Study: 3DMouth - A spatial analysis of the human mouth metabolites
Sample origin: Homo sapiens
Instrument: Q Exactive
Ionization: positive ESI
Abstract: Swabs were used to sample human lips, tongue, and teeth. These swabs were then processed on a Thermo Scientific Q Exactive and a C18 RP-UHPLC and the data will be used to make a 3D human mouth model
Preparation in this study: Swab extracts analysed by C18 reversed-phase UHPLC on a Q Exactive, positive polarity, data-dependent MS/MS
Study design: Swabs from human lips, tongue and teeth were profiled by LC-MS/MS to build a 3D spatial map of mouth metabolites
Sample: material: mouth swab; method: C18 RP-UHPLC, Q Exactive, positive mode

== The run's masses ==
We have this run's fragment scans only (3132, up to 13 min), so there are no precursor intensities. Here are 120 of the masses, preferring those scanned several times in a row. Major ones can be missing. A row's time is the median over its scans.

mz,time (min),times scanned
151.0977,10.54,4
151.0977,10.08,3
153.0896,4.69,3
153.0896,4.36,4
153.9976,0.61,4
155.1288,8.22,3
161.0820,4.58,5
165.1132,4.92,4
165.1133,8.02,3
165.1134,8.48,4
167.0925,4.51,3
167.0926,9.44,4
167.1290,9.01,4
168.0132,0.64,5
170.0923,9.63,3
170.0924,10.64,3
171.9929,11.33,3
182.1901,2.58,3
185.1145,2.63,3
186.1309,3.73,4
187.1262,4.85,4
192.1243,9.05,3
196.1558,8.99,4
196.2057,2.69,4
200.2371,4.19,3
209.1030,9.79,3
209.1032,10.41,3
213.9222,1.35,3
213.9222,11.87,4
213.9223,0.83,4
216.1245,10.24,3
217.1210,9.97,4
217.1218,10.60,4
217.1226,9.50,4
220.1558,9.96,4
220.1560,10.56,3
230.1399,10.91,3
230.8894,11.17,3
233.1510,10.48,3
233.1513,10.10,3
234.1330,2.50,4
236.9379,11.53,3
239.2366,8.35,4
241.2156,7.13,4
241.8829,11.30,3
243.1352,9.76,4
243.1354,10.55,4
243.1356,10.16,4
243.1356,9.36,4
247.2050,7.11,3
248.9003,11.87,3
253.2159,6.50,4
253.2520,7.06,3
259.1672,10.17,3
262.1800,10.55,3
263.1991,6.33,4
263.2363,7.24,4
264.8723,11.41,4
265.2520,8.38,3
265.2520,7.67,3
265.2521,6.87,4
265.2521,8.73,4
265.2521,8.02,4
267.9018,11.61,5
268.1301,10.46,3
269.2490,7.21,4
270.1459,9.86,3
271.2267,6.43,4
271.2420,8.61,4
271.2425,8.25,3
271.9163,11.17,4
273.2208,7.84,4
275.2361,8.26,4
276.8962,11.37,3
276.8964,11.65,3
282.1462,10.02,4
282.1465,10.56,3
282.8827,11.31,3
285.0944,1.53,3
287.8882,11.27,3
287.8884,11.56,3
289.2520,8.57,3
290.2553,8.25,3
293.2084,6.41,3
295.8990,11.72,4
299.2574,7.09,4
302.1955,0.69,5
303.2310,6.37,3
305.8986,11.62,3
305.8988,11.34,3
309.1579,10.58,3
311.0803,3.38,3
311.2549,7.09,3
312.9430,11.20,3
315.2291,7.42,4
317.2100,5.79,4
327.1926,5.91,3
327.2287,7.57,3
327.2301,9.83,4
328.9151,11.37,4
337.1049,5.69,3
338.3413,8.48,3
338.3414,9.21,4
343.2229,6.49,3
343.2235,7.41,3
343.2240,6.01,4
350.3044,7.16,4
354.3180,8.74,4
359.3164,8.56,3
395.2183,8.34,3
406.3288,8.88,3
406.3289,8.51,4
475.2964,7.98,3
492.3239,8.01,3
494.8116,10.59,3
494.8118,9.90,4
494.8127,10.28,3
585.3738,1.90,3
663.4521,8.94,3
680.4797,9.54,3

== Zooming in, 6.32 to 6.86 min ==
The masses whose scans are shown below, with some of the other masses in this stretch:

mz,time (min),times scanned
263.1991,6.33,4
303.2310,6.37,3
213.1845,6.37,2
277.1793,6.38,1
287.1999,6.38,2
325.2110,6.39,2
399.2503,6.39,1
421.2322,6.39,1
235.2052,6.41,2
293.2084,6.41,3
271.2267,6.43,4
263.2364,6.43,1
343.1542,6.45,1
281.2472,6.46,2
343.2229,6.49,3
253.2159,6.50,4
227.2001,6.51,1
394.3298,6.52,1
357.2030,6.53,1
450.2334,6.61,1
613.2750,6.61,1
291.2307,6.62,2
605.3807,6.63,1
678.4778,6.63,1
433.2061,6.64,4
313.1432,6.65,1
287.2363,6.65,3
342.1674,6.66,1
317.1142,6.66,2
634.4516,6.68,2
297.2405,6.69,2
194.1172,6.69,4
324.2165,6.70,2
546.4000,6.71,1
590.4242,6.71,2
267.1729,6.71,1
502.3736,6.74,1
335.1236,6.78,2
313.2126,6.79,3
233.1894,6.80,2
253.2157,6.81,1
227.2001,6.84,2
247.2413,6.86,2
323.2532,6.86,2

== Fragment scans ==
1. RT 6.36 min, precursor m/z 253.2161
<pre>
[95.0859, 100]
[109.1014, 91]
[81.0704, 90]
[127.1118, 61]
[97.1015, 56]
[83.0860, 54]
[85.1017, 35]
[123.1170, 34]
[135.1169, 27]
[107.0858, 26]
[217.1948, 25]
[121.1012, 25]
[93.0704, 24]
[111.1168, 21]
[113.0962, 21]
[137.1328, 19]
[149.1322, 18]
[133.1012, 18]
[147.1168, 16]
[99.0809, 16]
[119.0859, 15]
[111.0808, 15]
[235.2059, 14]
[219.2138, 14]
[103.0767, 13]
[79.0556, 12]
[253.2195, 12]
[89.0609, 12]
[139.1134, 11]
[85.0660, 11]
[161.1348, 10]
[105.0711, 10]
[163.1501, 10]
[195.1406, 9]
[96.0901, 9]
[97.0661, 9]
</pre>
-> The ion is C16H29O2+. (p = 1.00). Likely class: Fatty Acyls.
Peaks:
- 253.2195 C16H29O2+ precursor
- 235.2059 C16H27O+ loss of H2O
- 149.1322 C11H17+ loss of C5H12O2
- 137.1328 C10H17+ loss of C6H12O2
- 135.1169 C10H15+ loss of C6H14O2
- 133.1012 C10H13+
- 127.1118 C8H15O+ loss of C8H14O
- 123.1170 C9H15+ loss of C7H14O2
- 121.1012 C9H13+ loss of C7H16O2
- 119.0859 C9H11+
- 113.0962 C7H13O+ loss of C9H16O
- 111.1168 C8H15+ loss of C8H14O2
- 111.0808 C7H11O+ loss of C9H18O
- 109.1014 C8H13+ loss of C8H16O2
- 107.0858 C8H11+ loss of C8H18O2
- 105.0711 C8H9+
- 103.0767 C5H11O2+ loss of C11H18
- 99.0809 C6H11O+ loss of C10H18O
- 97.1015 C7H13+ loss of C9H16O2
- 97.0661 C6H9O+ loss of C10H20O
- 95.0859 C7H11+ loss of C9H18O2
- 93.0704 C7H9+ loss of C9H20O2
- 85.1017 C6H13+ loss of C10H16O2
- 85.0660 C5H9O+ loss of C11H20O
- 83.0860 C6H11+ loss of C10H18O2
- 81.0704 C6H9+ loss of C10H20O2

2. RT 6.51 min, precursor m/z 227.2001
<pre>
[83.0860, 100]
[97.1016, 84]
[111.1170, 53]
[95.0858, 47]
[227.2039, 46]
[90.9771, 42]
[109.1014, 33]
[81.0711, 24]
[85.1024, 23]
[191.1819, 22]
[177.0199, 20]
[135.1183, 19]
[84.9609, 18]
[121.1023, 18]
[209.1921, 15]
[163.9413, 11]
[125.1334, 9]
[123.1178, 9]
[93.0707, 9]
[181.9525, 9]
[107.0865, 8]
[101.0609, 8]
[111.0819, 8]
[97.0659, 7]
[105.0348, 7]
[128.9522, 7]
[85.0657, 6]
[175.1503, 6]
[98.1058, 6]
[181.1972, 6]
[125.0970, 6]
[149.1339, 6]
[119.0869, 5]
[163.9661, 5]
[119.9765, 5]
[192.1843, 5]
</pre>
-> Ion C14H27O2+, likely [M+H]+ of C14H26O2; structure open. (p = 0.92).
Chance of each structure:
- delta-Tetradecalactone, CCCCCCCCCC1CCCC(=O)O1 as [M+H]+, p=0.22
- gamma-Tetradecalactone, CCCCCCCCCCC1CCC(=O)O1 as [M+H]+, p=0.07
- hydroxytetradecanoate, CCCCCCCCCCCC(O)CC(=O)O as [M+H-H2O]+, p=0.06
- something else, p=0.65
Peaks:
- 227.2039 C14H27O2+ precursor
- 149.1339 C11H17+
- 125.1334 C9H17+ loss of C5H10O2
- 125.0970 C8H13O+ loss of C6H14O
- 123.1178 C9H15+ loss of C5H12O2
- 121.1023 C9H13+
- 119.0869 C9H11+
- 111.1170 C8H15+ loss of C6H12O2
- 111.0819 C7H11O+ loss of C7H16O
- 109.1014 C8H13+ loss of C6H14O2
- 107.0865 C8H11+
- 101.0609 C5H9O2+ loss of C9H18
- 97.1016 C7H13+ loss of C7H14O2
- 97.0659 C6H9O+ loss of C8H18O
- 95.0858 C7H11+ loss of C7H16O2
- 93.0707 C7H9+
- 85.1024 C6H13+ loss of C8H14O2
- 85.0657 C5H9O+ loss of C9H18O
- 83.0860 C6H11+ loss of C8H16O2
- 81.0711 C6H9+ loss of C8H18O2

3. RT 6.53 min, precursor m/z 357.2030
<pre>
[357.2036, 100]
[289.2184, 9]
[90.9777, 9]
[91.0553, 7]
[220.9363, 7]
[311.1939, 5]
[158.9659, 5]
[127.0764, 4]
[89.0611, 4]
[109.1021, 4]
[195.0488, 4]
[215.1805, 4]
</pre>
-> Tentative composition C20H30NaO4+. (p = 0.68).
Peaks:
- 357.2036 C20H30NaO4+ precursor
- 289.2184 C19H29O2+ loss of CHNaO2
- 215.1805 C16H23+ loss of C4H7NaO4
- 127.0764 C7H11O2+
- 109.1021 C8H13+
- 91.0553 C7H7+

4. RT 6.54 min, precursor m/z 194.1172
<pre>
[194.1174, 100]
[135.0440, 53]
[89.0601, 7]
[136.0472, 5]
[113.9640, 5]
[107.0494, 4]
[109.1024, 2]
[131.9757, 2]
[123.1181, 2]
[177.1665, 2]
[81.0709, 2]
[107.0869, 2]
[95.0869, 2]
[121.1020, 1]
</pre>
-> The ion is C11H16NO2+. (p = 1.00).
Chance of each structure for C11H16NO2 [M]+:
- (4-carboxyphenyl)methyl-trimethylazanium, C[N+](C)(C)Cc1ccc(C(=O)O)cc1, p=0.09
- C[N+](C)(C)CC(=O)c1ccc(O)cc1 (in silico), p=0.05
- something else, p=0.86
Peaks:
- 194.1174 C11H16NO2+ precursor
- 135.0440 C8H7O2+ loss of C3H9N
- 109.1024 C8H13+ loss of C3H3NO2
- 107.0494 C7H7O+ loss of C4H9NO

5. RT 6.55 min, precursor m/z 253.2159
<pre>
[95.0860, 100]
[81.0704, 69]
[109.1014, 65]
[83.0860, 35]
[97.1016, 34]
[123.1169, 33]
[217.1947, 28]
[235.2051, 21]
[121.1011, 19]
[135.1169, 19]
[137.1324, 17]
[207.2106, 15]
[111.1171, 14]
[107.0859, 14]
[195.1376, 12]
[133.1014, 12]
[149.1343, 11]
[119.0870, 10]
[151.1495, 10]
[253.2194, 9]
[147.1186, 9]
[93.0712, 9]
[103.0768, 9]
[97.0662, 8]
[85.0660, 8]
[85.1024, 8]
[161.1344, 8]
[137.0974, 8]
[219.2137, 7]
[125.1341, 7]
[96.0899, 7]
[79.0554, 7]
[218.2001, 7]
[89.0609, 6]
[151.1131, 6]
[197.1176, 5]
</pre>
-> The ion is C16H29O2+. (p = 1.00). Likely class: Fatty Acyls.
Peaks:
- 253.2194 C16H29O2+ precursor
- 151.1495 C11H19+ loss of C5H10O2
- 151.1131 C10H15O+ loss of C6H14O
- 137.1324 C10H17+ loss of C6H12O2
- 137.0974 C9H13O+ loss of C7H16O
- 135.1169 C10H15+ loss of C6H14O2
- 133.1014 C10H13+
- 123.1169 C9H15+ loss of C7H14O2
- 121.1011 C9H13+ loss of C7H16O2
- 119.0870 C9H11+
- 111.1171 C8H15+ loss of C8H14O2
- 109.1014 C8H13+ loss of C8H16O2
- 107.0859 C8H11+ loss of C8H18O2
- 103.0768 C5H11O2+ loss of C11H18
- 97.1016 C7H13+ loss of C9H16O2
- 95.0860 C7H11+ loss of C9H18O2
- 93.0712 C7H9+ loss of C9H20O2
- 85.1024 C6H13+ loss of C10H16O2
- 85.0660 C5H9O+ loss of C11H20O
- 83.0860 C6H11+ loss of C10H18O2
- 81.0704 C6H9+ loss of C10H20O2
- 79.0554 C6H7+ loss of C10H22O2

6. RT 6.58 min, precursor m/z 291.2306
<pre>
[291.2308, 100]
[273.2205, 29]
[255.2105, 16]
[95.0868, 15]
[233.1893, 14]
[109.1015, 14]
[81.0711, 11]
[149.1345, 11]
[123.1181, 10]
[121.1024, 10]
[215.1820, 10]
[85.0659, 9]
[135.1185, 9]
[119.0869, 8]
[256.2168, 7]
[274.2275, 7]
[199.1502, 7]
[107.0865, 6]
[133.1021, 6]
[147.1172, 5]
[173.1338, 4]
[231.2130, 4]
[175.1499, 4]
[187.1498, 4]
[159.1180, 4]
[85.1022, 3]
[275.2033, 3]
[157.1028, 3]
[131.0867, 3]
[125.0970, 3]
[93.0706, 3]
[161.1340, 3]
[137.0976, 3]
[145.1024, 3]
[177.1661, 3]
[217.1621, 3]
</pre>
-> Tentative composition C17H32NaO2+. (p = 0.72).
Peaks:
- 291.2308 C17H32NaO2+ precursor
- 273.2205 C17H30NaO+ loss of H2O
- 233.1893 C14H26NaO+ loss of C3H6O
- 147.1172 C11H15+
- 137.0976 C9H13O+
- 133.1021 C10H13+
- 125.0970 C8H13O+ loss of C9H19NaO
- 123.1181 C9H15+ loss of C8H17NaO2
- 121.1024 C9H13+
- 119.0869 C9H11+
- 109.1015 C8H13+ loss of C9H19NaO2
- 107.0865 C8H11+
- 95.0868 C7H11+ loss of C10H21NaO2
- 93.0706 C7H9+
- 85.1022 C6H13+
- 85.0659 C5H9O+
- 81.0711 C6H9+

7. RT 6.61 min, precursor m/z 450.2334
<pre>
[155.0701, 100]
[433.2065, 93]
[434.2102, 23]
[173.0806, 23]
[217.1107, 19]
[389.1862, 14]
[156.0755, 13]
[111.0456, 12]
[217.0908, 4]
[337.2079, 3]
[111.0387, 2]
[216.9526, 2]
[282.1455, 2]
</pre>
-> The ion is C20H36NO10+. This ion alone may not settle the call.

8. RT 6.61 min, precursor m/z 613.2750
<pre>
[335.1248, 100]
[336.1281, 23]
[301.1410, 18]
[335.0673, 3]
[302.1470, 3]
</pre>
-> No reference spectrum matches. Formula candidates: C32H41N2O10+, score 0.13.

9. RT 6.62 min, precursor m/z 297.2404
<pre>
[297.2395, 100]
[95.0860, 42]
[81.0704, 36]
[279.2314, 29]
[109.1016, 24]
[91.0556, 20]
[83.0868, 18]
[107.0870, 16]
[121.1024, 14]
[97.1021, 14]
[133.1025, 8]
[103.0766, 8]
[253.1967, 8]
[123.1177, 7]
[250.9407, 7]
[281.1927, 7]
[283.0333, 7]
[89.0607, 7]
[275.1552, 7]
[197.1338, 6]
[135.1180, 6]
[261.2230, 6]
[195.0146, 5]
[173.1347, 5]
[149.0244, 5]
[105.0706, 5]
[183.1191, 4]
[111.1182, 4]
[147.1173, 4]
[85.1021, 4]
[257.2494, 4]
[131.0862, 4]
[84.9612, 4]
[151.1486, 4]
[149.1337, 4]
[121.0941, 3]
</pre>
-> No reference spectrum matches. No formula scored well. Losses from the precursor: H2O to 279.2314. By mass alone: 103.0766 C5H11O2+, 97.1021 C7H13+, 95.0860 C7H11+, 89.0607 C4H9O2+, 85.1021 C6H13+, 81.0704 C6H9+.

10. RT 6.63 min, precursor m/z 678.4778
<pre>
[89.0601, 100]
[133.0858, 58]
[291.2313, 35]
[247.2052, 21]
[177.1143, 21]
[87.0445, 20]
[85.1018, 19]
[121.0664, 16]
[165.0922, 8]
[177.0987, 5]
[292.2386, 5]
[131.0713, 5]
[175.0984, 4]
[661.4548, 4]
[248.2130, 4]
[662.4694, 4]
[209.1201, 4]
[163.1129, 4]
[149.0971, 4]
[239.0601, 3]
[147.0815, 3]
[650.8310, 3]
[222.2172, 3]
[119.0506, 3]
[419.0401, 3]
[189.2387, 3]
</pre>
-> Tentatively CCCCCCCCCc1ccc(OCCOCCOCCOCCOCCOCCOCCOCCOCCOCCO)cc1 or a related isomer (C35H64O11, [M+NH4]+). (p = 0.52).
Chance of each structure for C35H64O11 [M+NH4]+:
- CCCCCCCCCc1ccc(OCCOCCOCCOCCOCCOCCOCCOCCOCCOCCO)cc1, p=0.18
- CCCCCCC(C)(C)c1ccc(OCCOCCOCCOCCOCCOCCOCCOCCOCCOCCO)cc1, p=0.14
- CC(C)CC(C)CC(C)c1ccc(OCCOCCOCCOCCOCCOCCOCCOCCOCCOCCO)cc1, p=0.06
- something else, p=0.62
Peaks:
- 661.4548 C35H65O11+ loss of NH3
- 165.0922 C10H13O2+
- 133.0858 C6H13O3+
- 131.0713 C6H11O3+
- 89.0601 C4H9O2+
- 87.0445 C4H7O2+
- 85.1018 C6H13+

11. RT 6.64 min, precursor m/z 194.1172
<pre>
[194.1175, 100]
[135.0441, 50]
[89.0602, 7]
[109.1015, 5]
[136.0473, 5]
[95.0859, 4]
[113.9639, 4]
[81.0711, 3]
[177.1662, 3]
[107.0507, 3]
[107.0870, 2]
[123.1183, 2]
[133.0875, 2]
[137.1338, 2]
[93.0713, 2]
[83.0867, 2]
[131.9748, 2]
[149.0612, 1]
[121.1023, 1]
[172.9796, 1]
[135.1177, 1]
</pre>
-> The ion is C11H16NO2+. (p = 1.00).
Chance of each structure for C11H16NO2 [M]+:
- (4-carboxyphenyl)methyl-trimethylazanium, C[N+](C)(C)Cc1ccc(C(=O)O)cc1, p=0.09
- C[N+](C)(C)CC(=O)c1ccc(O)cc1 (in silico), p=0.05
- something else, p=0.86
Peaks:
- 194.1175 C11H16NO2+ precursor
- 135.0441 C8H7O2+ loss of C3H9N
- 123.1183 C9H15+ loss of C2HNO2
- 109.1015 C8H13+ loss of C3H3NO2
- 95.0859 C7H11+ loss of C4H5NO2
- 81.0711 C6H9+ loss of C5H7NO2

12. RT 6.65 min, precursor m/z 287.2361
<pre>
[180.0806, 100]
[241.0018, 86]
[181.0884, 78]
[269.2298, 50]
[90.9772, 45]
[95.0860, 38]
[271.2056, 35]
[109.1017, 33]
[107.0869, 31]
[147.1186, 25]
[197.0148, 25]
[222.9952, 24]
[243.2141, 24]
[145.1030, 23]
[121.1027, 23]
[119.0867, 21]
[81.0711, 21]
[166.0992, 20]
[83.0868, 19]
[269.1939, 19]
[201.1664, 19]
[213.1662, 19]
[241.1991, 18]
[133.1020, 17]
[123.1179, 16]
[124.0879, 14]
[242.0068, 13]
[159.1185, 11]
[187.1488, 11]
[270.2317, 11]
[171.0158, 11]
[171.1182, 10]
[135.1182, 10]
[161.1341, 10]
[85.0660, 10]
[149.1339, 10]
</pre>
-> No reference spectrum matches. No formula scored well. By mass alone: 149.1339 C11H17+, 135.1182 C10H15+, 133.1020 C10H13+, 123.1179 C9H15+, 109.1017 C8H13+, 95.0860 C7H11+, 85.0660 C5H9O+.

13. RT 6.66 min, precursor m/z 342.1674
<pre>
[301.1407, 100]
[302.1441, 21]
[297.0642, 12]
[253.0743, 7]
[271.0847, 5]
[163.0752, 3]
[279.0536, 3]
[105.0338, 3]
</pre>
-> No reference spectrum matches. No formula scored well.

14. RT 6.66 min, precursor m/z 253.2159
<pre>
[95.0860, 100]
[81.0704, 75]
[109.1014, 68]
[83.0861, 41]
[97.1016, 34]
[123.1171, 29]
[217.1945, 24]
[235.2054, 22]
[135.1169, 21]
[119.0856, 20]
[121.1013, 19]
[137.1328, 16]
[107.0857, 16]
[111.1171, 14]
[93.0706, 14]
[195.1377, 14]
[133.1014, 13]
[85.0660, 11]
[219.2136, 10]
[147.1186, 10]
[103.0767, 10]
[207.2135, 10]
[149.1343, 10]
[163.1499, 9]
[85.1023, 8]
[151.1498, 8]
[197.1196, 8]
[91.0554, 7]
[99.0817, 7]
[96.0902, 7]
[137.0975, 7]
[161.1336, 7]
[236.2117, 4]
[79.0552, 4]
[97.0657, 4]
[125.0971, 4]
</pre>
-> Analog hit: FA 20:2 | [M+H]+ | delta -56.0626 | -C4H8. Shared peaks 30, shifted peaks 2. So [M+H]+ of C16H28O2. Likely change: C4H8 fewer (shorter chain). The scaffold is a hypothesis.
Peaks:
- 163.1499 C12H19+ loss of C4H10O2
- 151.1498 C11H19+ loss of C5H10O2
- 137.1328 C10H17+ loss of C6H12O2
- 137.0975 C9H13O+ loss of C7H16O
- 135.1169 C10H15+ loss of C6H14O2
- 133.1014 C10H13+
- 123.1171 C9H15+ loss of C7H14O2
- 121.1013 C9H13+ loss of C7H16O2
- 119.0856 C9H11+
- 111.1171 C8H15+ loss of C8H14O2
- 109.1014 C8H13+ loss of C8H16O2
- 107.0857 C8H11+ loss of C8H18O2
- 99.0817 C6H11O+ loss of C10H18O
- 97.1016 C7H13+ loss of C9H16O2
- 97.0657 C6H9O+ loss of C10H20O
- 95.0860 C7H11+ loss of C9H18O2
- 93.0706 C7H9+ loss of C9H20O2
- 91.0554 C7H7+
- 85.1023 C6H13+ loss of C10H16O2
- 85.0660 C5H9O+ loss of C11H20O
- 83.0861 C6H11+ loss of C10H18O2
- 81.0704 C6H9+ loss of C10H20O2
- 79.0552 C6H7+ loss of C10H22O2

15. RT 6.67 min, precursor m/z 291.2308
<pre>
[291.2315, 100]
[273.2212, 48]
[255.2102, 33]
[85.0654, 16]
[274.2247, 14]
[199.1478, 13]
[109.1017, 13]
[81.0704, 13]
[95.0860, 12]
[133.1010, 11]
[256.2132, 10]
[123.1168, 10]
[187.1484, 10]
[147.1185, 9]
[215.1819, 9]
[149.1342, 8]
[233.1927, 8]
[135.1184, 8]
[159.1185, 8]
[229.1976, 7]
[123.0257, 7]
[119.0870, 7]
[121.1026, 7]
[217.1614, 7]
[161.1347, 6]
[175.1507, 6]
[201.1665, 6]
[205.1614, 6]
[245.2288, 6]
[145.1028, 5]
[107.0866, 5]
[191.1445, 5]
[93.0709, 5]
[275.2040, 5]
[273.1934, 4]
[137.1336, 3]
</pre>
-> The ion is C19H31O2+. May be an in-source fragment. (p = 1.00).
Peaks:
- 291.2315 C19H31O2+ precursor
- 273.2212 C19H29O+ loss of H2O
- 191.1445 C13H19O+ loss of C6H12O
- 187.1484 C14H19+ loss of C5H12O2
- 159.1185 C12H15+ loss of C7H16O2
- 149.1342 C11H17+ loss of C8H14O2
- 147.1185 C11H15+ loss of C8H16O2
- 145.1028 C11H13+ loss of C8H18O2
- 137.1336 C10H17+ loss of C9H14O2
- 135.1184 C10H15+ loss of C9H16O2
- 133.1010 C10H13+ loss of C9H18O2
- 123.1168 C9H15+ loss of C10H16O2
- 121.1026 C9H13+ loss of C10H18O2
- 119.0870 C9H11+ loss of C10H20O2
- 109.1017 C8H13+ loss of C11H18O2
- 107.0866 C8H11+ loss of C11H20O2
- 95.0860 C7H11+ loss of C12H20O2
- 93.0709 C7H9+ loss of C12H22O2
- 85.0654 C5H9O+
- 81.0704 C6H9+

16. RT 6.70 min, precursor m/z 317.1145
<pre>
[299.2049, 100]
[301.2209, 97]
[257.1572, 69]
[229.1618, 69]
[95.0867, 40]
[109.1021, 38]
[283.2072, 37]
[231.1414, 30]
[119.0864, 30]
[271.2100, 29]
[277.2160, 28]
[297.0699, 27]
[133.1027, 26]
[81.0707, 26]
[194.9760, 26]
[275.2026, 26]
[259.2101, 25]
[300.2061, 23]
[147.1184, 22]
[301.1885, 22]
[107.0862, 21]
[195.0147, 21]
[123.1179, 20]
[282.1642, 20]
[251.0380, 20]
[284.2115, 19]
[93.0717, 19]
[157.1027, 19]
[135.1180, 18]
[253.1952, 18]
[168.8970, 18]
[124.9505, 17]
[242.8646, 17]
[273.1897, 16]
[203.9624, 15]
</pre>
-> Tentative composition C16H22KO4+. This ion alone may not settle the call.

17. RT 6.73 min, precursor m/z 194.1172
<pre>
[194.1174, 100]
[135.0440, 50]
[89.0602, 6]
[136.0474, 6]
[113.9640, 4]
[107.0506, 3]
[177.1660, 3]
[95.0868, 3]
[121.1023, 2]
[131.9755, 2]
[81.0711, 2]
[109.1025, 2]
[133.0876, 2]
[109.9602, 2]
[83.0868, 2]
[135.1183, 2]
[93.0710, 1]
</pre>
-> The ion is C11H16NO2+. (p = 1.00).
Chance of each structure for C11H16NO2 [M]+:
- (4-carboxyphenyl)methyl-trimethylazanium, C[N+](C)(C)Cc1ccc(C(=O)O)cc1, p=0.09
- C[N+](C)(C)CC(=O)c1ccc(O)cc1 (in silico), p=0.05
- something else, p=0.86
Peaks:
- 194.1174 C11H16NO2+ precursor
- 135.0440 C8H7O2+ loss of C3H9N
- 121.1023 C9H13+ loss of C2H3NO2
- 109.1025 C8H13+ loss of C3H3NO2
- 95.0868 C7H11+ loss of C4H5NO2
- 81.0711 C6H9+ loss of C5H7NO2

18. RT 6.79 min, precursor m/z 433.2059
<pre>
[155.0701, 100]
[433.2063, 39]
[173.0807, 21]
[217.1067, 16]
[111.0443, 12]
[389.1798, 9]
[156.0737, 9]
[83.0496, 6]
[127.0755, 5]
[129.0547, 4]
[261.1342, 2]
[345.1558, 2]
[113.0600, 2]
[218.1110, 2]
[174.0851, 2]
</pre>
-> Tentatively Lactone G (AA-DEG), O=C1CCCCC(=O)OCCOCCO1 (C10H16O5, [2M+H]+). This ion alone may not settle the call. (p = 0.58).
Peaks:
- 433.2063 C20H33O10+ precursor
- 173.0807 C8H13O4+
- 155.0701 C8H11O3+
- 129.0547 C6H9O3+
- 127.0755 C7H11O2+
- 111.0443 C6H7O2+
- 83.0496 C5H7O+

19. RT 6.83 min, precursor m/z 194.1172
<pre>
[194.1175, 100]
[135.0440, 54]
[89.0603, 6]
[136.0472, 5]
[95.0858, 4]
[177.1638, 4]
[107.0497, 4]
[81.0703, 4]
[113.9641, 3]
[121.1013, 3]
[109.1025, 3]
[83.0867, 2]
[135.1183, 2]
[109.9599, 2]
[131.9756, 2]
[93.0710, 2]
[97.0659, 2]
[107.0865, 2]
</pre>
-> The ion is C11H16NO2+. (p = 1.00).
Chance of each structure for C11H16NO2 [M]+:
- (4-carboxyphenyl)methyl-trimethylazanium, C[N+](C)(C)Cc1ccc(C(=O)O)cc1, p=0.09
- C[N+](C)(C)CC(=O)c1ccc(O)cc1 (in silico), p=0.05
- something else, p=0.86
Peaks:
- 194.1175 C11H16NO2+ precursor
- 135.0440 C8H7O2+ loss of C3H9N
- 121.1013 C9H13+ loss of C2H3NO2
- 109.1025 C8H13+ loss of C3H3NO2
- 107.0497 C7H7O+ loss of C4H9NO
- 95.0858 C7H11+ loss of C4H5NO2
- 81.0703 C6H9+ loss of C5H7NO2

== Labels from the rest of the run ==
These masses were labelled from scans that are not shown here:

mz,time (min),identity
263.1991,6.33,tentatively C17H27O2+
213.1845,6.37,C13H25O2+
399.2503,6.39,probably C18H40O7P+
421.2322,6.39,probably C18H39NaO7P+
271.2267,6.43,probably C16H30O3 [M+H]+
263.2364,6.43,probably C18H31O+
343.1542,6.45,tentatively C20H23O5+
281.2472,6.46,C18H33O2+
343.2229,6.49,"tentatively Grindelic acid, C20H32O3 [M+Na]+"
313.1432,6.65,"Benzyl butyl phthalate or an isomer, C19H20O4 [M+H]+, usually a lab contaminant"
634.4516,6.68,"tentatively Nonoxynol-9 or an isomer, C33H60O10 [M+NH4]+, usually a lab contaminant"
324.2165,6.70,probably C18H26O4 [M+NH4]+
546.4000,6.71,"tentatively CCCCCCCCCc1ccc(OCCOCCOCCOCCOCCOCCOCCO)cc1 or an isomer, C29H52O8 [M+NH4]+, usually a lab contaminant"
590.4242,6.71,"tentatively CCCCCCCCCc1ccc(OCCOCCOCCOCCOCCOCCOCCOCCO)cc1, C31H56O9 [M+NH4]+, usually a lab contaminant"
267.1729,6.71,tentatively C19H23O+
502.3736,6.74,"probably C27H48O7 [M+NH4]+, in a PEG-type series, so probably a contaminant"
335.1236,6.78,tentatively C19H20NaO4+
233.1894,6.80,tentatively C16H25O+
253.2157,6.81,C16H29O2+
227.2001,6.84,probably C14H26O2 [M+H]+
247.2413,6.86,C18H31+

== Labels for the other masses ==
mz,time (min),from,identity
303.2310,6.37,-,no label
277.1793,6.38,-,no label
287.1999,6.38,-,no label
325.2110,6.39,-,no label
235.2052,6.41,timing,probably [M+H-2H2O]+ of the molecule that gives 271.2267 (C16H30O3)
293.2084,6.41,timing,probably [M+Na]+ of the molecule that gives 271.2267 (C16H30O3)
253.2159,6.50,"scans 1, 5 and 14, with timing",probably [M+H-H2O]+ of the molecule that gives 271.2267 (C16H30O3)
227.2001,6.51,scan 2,probably C14H26O2 [M+H]+
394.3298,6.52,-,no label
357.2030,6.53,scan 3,tentatively C20H30NaO4+
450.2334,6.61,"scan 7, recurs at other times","probably C20H36NO10+ (perhaps background, or a peak's tail)"
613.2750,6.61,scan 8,no label
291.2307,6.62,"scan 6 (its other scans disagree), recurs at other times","tentatively C17H32NaO2+ (perhaps background, or a peak's tail)"
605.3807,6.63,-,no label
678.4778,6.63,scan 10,"tentatively CCCCCCCCCc1ccc(OCCOCCOCCOCCOCCOCCOCCOCCOCCOCCO)cc1 or an isomer, C35H64O11 [M+NH4]+, usually a lab contaminant"
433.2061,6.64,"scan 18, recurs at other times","tentatively Lactone G (AA-DEG), C10H16O5 [2M+H]+, usually a lab contaminant (perhaps background, or a peak's tail)"
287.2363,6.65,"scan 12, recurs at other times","no label (perhaps background, or a peak's tail)"
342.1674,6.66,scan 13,no label
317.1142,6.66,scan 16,tentatively C16H22KO4+
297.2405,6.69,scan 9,no label
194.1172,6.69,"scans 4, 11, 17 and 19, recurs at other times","C11H16NO2+ (perhaps background, or a peak's tail)"
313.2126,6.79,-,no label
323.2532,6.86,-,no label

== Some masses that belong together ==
- At 6.43 min, 4 masses probably come from one molecule, C16H30O3: 271.2267 [M+H]+, 293.2084 [M+Na]+, 253.2159 [M+H-H2O]+ and 235.2052 [M+H-2H2O]+.